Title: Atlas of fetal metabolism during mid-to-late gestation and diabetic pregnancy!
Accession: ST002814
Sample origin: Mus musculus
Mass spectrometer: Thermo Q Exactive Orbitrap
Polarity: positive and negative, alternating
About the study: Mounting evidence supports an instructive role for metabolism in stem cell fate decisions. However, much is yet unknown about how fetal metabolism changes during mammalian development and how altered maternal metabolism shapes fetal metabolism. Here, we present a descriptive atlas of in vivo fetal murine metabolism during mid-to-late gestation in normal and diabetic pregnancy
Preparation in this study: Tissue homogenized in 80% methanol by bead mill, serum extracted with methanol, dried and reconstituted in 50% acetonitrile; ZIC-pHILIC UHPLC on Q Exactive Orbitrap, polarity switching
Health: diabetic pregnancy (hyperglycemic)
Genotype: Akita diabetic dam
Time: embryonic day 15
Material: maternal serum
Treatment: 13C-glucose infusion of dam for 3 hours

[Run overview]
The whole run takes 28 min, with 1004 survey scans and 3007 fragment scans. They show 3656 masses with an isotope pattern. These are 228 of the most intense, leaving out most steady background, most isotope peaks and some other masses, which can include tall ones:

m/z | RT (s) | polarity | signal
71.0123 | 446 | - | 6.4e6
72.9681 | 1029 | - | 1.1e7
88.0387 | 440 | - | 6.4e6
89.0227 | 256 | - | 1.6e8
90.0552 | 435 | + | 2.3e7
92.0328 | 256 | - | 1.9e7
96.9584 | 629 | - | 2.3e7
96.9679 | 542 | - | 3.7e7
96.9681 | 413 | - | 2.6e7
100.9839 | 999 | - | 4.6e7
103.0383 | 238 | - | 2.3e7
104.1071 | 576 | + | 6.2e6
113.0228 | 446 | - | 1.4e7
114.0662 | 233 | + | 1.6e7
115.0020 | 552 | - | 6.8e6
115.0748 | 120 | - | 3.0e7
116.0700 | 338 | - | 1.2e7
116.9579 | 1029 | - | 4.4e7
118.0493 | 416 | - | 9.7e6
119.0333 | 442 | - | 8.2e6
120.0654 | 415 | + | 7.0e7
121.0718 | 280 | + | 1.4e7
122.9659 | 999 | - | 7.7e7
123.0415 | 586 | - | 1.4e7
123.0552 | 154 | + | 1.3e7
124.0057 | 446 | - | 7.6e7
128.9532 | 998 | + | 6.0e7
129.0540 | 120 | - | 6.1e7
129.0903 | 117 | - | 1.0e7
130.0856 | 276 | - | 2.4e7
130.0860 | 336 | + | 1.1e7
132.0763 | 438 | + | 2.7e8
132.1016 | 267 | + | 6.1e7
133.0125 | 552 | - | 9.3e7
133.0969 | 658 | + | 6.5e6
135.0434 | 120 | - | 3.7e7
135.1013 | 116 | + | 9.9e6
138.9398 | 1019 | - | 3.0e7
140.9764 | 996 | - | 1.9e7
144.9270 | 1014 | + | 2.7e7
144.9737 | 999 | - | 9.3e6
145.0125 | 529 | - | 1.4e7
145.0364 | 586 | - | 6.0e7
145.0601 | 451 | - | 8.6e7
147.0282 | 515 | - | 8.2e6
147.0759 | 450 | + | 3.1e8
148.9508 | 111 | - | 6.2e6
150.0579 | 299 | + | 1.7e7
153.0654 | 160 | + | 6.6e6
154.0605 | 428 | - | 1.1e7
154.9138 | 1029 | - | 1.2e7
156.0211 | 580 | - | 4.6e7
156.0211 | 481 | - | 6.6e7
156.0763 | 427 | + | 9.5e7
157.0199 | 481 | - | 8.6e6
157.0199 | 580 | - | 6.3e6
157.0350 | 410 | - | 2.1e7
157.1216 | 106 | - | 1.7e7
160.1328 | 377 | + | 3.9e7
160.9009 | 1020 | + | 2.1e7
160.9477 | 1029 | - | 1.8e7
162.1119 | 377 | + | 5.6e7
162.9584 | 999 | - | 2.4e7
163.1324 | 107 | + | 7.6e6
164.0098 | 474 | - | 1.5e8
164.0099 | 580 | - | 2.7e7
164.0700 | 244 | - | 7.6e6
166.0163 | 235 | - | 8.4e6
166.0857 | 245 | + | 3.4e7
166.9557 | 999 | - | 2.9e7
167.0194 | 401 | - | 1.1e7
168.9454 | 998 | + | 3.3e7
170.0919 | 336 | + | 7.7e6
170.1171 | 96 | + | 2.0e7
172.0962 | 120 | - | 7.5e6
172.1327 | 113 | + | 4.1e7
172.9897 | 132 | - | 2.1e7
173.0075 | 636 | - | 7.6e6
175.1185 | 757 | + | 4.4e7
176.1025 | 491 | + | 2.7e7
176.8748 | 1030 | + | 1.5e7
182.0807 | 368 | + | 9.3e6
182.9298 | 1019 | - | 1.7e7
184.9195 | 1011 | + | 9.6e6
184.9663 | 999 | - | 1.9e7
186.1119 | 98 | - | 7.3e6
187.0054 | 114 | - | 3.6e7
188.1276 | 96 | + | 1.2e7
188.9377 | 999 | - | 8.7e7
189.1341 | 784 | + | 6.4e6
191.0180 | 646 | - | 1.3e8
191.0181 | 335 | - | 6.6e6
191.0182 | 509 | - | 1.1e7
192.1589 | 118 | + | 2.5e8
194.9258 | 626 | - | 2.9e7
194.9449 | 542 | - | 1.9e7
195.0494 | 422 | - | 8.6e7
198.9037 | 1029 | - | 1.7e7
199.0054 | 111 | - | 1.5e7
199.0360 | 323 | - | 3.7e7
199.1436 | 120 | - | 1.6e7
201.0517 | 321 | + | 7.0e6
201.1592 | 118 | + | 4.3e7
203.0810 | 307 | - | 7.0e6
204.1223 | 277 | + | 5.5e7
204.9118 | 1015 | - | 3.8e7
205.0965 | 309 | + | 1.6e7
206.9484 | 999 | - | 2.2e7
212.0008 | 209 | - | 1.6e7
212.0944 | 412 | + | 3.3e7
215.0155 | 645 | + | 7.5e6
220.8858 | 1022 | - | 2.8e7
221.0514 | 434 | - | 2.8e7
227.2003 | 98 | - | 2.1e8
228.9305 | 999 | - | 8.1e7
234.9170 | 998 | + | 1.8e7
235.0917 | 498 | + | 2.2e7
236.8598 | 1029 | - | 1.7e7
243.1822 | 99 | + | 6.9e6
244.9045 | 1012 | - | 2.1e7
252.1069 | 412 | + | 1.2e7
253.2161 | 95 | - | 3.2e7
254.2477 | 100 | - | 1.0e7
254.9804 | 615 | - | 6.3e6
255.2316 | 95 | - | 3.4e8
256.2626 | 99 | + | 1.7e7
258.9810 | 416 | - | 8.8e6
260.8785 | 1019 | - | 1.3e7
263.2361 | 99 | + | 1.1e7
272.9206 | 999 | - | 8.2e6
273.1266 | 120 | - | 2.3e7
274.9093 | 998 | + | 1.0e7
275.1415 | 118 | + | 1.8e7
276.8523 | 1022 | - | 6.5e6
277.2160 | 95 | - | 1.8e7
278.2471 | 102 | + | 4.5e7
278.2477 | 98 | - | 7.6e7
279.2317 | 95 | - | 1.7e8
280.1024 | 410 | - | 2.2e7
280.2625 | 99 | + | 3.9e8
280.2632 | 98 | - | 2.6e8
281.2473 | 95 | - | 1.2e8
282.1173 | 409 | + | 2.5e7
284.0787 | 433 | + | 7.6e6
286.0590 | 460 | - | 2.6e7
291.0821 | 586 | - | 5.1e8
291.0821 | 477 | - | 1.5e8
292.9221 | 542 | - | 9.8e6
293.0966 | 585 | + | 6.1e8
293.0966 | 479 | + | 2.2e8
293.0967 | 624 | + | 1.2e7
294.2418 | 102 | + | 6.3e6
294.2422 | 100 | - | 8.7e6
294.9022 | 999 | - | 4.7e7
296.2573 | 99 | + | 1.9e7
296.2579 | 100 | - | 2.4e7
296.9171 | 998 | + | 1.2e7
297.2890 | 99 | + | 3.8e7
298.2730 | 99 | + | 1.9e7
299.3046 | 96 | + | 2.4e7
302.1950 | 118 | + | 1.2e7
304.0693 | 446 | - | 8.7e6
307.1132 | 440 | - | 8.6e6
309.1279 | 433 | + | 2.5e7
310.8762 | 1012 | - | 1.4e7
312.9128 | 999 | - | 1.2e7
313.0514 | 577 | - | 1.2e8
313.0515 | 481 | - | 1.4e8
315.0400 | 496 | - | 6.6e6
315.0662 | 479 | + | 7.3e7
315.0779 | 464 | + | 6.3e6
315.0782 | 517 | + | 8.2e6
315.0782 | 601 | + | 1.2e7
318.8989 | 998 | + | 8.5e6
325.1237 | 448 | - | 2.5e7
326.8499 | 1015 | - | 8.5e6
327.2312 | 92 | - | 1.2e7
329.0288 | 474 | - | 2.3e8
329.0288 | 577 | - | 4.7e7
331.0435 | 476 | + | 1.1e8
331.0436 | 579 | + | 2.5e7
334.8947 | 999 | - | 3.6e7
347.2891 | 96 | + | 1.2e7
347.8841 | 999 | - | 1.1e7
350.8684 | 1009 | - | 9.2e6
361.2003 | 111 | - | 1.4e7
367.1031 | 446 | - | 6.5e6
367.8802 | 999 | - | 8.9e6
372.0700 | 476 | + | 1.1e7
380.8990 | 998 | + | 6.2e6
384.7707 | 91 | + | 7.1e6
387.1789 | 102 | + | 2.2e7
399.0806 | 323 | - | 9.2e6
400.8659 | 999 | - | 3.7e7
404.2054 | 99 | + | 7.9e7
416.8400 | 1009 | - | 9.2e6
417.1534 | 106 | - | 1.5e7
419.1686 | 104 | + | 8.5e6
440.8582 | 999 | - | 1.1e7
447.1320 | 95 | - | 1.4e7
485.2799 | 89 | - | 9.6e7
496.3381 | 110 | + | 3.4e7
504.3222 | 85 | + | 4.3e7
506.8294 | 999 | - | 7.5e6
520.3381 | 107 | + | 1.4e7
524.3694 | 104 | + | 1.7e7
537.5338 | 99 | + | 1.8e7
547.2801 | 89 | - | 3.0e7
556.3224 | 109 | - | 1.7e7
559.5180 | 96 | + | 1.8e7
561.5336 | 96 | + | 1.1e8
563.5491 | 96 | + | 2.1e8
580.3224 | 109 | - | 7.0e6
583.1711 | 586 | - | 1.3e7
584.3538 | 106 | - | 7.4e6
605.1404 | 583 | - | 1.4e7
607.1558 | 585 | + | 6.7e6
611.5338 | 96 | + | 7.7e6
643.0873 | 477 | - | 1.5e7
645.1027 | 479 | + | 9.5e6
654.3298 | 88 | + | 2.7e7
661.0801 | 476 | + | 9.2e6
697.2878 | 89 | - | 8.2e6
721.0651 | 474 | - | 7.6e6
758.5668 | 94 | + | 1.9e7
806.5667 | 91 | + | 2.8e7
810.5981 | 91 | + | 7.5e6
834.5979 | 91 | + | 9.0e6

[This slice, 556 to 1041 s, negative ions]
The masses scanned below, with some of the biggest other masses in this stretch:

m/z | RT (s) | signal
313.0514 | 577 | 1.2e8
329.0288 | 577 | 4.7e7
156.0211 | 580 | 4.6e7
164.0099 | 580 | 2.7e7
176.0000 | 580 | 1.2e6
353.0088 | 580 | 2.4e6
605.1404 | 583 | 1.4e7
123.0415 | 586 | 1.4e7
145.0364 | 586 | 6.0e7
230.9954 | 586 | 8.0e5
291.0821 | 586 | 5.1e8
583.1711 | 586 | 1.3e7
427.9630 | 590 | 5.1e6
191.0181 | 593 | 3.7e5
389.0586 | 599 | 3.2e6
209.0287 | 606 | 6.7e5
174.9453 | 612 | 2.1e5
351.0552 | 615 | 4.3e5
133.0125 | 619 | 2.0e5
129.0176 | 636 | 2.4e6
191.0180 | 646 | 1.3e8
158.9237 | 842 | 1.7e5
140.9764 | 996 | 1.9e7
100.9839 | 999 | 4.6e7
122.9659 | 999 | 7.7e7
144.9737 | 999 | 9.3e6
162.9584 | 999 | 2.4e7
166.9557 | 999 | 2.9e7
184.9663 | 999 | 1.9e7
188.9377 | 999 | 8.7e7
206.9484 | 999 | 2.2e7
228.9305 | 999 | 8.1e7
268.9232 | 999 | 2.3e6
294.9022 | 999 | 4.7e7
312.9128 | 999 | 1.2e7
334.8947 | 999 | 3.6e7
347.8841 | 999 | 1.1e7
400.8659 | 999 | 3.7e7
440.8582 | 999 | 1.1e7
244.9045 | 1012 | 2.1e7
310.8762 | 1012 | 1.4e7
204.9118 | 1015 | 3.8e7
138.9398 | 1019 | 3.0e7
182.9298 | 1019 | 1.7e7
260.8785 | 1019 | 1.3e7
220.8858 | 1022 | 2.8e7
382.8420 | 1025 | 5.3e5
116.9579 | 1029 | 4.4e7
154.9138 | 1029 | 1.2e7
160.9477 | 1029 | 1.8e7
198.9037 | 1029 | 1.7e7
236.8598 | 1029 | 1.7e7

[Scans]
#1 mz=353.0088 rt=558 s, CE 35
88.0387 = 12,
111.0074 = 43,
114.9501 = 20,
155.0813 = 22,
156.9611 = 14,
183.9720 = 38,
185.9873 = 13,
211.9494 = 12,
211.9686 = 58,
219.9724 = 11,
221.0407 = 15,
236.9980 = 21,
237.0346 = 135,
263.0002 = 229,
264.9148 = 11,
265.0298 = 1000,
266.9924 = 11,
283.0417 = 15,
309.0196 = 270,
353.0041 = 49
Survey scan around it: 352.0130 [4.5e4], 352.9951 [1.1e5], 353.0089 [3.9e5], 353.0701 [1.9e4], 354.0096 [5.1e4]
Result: Losses from the precursor: CO2 to 309.0196. Formula candidates: C13H11N2O6P2- 0.14.

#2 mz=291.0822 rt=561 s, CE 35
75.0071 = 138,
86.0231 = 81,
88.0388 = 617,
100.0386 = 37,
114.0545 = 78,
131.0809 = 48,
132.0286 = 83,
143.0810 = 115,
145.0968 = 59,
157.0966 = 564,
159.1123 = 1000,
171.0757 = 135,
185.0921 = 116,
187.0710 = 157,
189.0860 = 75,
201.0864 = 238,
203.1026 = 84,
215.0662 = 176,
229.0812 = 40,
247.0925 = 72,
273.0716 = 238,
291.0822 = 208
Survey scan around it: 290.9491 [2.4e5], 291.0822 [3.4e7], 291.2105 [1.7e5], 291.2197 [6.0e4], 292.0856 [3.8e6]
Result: Composition C10H15N2O8-; not identified further.

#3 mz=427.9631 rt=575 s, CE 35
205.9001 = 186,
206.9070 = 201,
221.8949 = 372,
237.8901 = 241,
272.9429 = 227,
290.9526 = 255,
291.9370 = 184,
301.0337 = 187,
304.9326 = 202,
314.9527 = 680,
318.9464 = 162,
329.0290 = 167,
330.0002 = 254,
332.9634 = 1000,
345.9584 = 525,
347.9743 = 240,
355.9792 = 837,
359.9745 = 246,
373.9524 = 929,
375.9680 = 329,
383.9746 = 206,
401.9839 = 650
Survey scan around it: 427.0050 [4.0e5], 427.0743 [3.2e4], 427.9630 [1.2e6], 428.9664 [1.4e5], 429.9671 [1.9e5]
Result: Likely inorganic or metal-containing ion. (p = 0.80)

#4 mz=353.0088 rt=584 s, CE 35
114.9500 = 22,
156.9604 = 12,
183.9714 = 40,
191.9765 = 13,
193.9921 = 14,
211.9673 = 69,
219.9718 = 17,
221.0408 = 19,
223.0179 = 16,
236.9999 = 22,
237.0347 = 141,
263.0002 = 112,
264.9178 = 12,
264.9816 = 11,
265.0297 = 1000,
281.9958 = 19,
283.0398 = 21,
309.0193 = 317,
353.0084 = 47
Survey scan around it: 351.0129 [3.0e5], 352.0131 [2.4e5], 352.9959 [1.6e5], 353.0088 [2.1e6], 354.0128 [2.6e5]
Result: Losses from the precursor: CO2 to 309.0193. Formula candidates: C13H11N2O6P2- 0.14.

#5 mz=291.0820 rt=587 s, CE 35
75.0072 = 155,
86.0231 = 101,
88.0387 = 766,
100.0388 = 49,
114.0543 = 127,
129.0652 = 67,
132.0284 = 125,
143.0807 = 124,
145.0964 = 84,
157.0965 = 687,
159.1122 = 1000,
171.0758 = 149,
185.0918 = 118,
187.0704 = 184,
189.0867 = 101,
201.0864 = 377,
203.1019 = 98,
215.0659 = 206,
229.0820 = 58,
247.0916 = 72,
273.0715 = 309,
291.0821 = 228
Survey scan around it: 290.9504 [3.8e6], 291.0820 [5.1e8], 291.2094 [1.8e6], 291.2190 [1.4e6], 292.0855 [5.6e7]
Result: Composition C10H15N2O8-; not identified further.

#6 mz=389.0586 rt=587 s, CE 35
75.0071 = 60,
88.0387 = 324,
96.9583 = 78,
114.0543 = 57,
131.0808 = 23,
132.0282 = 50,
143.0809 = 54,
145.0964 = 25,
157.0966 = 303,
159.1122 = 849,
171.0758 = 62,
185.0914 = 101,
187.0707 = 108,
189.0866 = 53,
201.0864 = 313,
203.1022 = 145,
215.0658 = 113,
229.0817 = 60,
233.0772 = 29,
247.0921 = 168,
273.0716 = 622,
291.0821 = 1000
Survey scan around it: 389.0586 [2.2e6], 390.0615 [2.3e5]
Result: Best ion formula, uncertain: C10H18N2O12P-.

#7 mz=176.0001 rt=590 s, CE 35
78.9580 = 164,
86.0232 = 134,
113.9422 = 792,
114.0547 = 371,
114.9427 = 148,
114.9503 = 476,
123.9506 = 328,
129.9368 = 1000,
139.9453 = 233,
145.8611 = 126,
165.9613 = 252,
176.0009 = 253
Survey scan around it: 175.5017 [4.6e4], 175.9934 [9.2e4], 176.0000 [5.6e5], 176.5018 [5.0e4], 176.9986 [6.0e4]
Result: Likely inorganic or metal-containing ion. (p = 0.80)

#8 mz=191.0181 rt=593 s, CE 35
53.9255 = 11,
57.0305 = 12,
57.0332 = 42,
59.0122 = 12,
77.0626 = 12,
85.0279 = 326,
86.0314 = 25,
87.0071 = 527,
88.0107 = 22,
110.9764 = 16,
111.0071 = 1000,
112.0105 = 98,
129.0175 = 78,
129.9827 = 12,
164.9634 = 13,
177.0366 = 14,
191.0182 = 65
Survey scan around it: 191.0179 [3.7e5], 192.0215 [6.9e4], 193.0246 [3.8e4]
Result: Composition C6H7O7-; not identified further. A better scan would help confirm this. Much of the strong signal is not assigned to this ion.

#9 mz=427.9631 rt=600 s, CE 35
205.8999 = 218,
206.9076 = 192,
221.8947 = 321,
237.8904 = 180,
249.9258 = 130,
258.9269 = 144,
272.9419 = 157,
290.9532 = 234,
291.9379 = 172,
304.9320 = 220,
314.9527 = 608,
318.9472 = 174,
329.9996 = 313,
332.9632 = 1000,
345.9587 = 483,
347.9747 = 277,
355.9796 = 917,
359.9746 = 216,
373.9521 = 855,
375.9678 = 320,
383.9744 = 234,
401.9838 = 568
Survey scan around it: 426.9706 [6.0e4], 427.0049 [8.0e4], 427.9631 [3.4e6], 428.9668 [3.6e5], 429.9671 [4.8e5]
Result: Likely inorganic or metal-containing ion. (p = 0.80)

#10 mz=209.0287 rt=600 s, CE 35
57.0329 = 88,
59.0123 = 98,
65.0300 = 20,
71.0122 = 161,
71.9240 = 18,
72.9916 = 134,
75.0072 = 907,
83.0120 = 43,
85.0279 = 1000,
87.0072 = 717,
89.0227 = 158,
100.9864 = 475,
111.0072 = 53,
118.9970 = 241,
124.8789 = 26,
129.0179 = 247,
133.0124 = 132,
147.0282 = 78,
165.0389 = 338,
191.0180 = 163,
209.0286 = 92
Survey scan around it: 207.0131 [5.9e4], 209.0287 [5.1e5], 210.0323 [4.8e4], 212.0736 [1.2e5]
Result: Ion C6H9O8-, likely [M-H]- of C6H10O8; structure open. Much of the strong signal is not assigned to this ion.

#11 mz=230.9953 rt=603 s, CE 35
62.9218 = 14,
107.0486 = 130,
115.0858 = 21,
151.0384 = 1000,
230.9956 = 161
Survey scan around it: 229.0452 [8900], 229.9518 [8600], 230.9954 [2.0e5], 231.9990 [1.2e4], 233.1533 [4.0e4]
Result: Composition C8H7O6S-; not identified further. A better scan would help confirm this. Much of the strong signal is not assigned to this ion.

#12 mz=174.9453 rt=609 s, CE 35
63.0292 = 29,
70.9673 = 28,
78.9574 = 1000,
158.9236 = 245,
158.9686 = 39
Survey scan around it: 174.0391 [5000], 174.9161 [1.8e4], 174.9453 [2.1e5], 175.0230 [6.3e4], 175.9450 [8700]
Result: Likely inorganic or metal-containing ion. (p = 0.65)

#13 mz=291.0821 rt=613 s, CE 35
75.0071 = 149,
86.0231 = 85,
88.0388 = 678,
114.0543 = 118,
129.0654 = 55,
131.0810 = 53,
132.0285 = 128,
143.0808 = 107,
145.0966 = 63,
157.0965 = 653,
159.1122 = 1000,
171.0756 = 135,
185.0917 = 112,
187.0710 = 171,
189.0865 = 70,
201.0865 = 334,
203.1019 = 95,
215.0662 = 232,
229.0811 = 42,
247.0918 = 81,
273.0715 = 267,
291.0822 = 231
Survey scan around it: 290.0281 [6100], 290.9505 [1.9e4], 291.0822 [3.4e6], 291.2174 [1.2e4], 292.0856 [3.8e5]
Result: [M-H]- of C10H16N2O8: EDTA, O=C(O)CN(CCN(CC(=O)O)CC(=O)O)CC(=O)O.

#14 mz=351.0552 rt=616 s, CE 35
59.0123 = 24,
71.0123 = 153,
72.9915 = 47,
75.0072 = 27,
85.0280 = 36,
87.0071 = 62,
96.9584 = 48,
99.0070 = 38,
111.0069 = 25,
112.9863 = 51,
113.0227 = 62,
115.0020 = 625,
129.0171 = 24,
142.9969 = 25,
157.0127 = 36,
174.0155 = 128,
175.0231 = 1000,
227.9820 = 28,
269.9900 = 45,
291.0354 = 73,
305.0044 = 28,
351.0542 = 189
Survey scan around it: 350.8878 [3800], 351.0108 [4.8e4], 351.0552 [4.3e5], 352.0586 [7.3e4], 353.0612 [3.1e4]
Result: Composition C12H15O12-; not identified further.

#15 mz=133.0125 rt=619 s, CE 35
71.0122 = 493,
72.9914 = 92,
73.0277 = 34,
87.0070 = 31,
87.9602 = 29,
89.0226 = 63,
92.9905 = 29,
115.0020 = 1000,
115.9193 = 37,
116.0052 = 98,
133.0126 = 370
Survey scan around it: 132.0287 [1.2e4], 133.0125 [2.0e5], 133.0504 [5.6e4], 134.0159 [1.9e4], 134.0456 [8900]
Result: Composition C4H5O5-; not identified further. A better scan would help confirm this.

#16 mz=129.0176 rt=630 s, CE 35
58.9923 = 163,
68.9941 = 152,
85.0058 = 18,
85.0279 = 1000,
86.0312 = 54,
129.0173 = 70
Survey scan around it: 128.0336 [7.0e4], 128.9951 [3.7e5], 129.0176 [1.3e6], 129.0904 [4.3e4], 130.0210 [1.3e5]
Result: Best ion formula, uncertain: C5H5O4-.

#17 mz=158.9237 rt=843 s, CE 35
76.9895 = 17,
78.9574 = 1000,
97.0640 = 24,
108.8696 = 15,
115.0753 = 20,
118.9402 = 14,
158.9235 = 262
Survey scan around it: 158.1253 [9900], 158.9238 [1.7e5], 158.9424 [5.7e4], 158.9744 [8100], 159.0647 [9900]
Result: Likely inorganic or metal-containing ion. (p = 0.80)

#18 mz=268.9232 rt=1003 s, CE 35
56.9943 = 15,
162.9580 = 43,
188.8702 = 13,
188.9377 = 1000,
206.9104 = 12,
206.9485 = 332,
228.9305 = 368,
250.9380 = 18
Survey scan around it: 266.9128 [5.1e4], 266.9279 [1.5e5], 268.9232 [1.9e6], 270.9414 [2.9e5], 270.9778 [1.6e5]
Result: Likely inorganic or metal-containing ion. (p = 0.80)

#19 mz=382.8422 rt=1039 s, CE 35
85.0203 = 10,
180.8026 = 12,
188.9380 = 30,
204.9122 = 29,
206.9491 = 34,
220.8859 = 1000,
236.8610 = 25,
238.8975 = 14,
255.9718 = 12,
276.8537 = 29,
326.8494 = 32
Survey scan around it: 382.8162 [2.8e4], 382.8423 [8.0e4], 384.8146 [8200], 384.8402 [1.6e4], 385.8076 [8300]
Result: Likely inorganic or metal-containing ion. (p = 0.80)

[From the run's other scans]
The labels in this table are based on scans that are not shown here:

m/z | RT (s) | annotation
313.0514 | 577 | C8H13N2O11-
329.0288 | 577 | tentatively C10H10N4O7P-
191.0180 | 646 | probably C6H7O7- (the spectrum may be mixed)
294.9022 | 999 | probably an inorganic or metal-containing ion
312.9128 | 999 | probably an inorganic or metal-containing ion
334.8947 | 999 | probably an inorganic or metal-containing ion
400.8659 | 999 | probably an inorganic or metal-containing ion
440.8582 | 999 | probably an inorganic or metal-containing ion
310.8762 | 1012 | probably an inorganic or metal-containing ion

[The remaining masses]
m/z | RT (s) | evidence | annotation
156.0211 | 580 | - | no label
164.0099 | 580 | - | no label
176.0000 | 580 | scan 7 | probably an inorganic or metal-containing ion
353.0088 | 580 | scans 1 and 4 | no label
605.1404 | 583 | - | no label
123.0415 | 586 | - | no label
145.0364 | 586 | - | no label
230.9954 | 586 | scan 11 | probably C8H7O6S- (the spectrum may be mixed)
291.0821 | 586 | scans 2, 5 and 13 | likely EDTA, C10H16N2O8 [M-H]-, usually a lab contaminant
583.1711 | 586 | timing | probably [2M-H]- of the molecule that gives 291.0821 (likely EDTA), usually a lab contaminant
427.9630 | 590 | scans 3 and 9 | probably an inorganic or metal-containing ion
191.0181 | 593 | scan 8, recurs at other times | probably C6H7O7- (the spectrum may be mixed) (perhaps background, or a peak's tail)
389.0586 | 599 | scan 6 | tentatively C10H18N2O12P-
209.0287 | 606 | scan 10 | probably C6H10O8 [M-H]- (the spectrum may be mixed)
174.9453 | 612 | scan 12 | probably an inorganic or metal-containing ion
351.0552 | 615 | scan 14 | probably C12H15O12-
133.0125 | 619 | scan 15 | probably C4H5O5-
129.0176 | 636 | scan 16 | tentatively C5H5O4-
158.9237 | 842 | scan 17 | probably an inorganic or metal-containing ion
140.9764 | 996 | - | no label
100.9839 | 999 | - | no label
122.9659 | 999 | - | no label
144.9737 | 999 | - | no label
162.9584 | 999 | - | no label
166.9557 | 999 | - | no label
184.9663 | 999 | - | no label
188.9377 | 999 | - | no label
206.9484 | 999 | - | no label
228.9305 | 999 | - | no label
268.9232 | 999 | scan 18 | probably an inorganic or metal-containing ion
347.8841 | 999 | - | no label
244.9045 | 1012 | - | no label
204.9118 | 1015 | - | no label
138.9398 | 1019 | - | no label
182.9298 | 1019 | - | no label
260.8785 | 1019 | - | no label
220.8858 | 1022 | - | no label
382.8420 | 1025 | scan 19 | probably an inorganic or metal-containing ion
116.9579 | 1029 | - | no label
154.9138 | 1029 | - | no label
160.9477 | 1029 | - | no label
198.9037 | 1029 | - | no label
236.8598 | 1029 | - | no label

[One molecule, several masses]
- At 586 s, 2 masses probably come from one molecule, likely EDTA (C10H16N2O8), usually a lab contaminant: 291.0821 [M-H]- and 583.1711 [2M-H]-.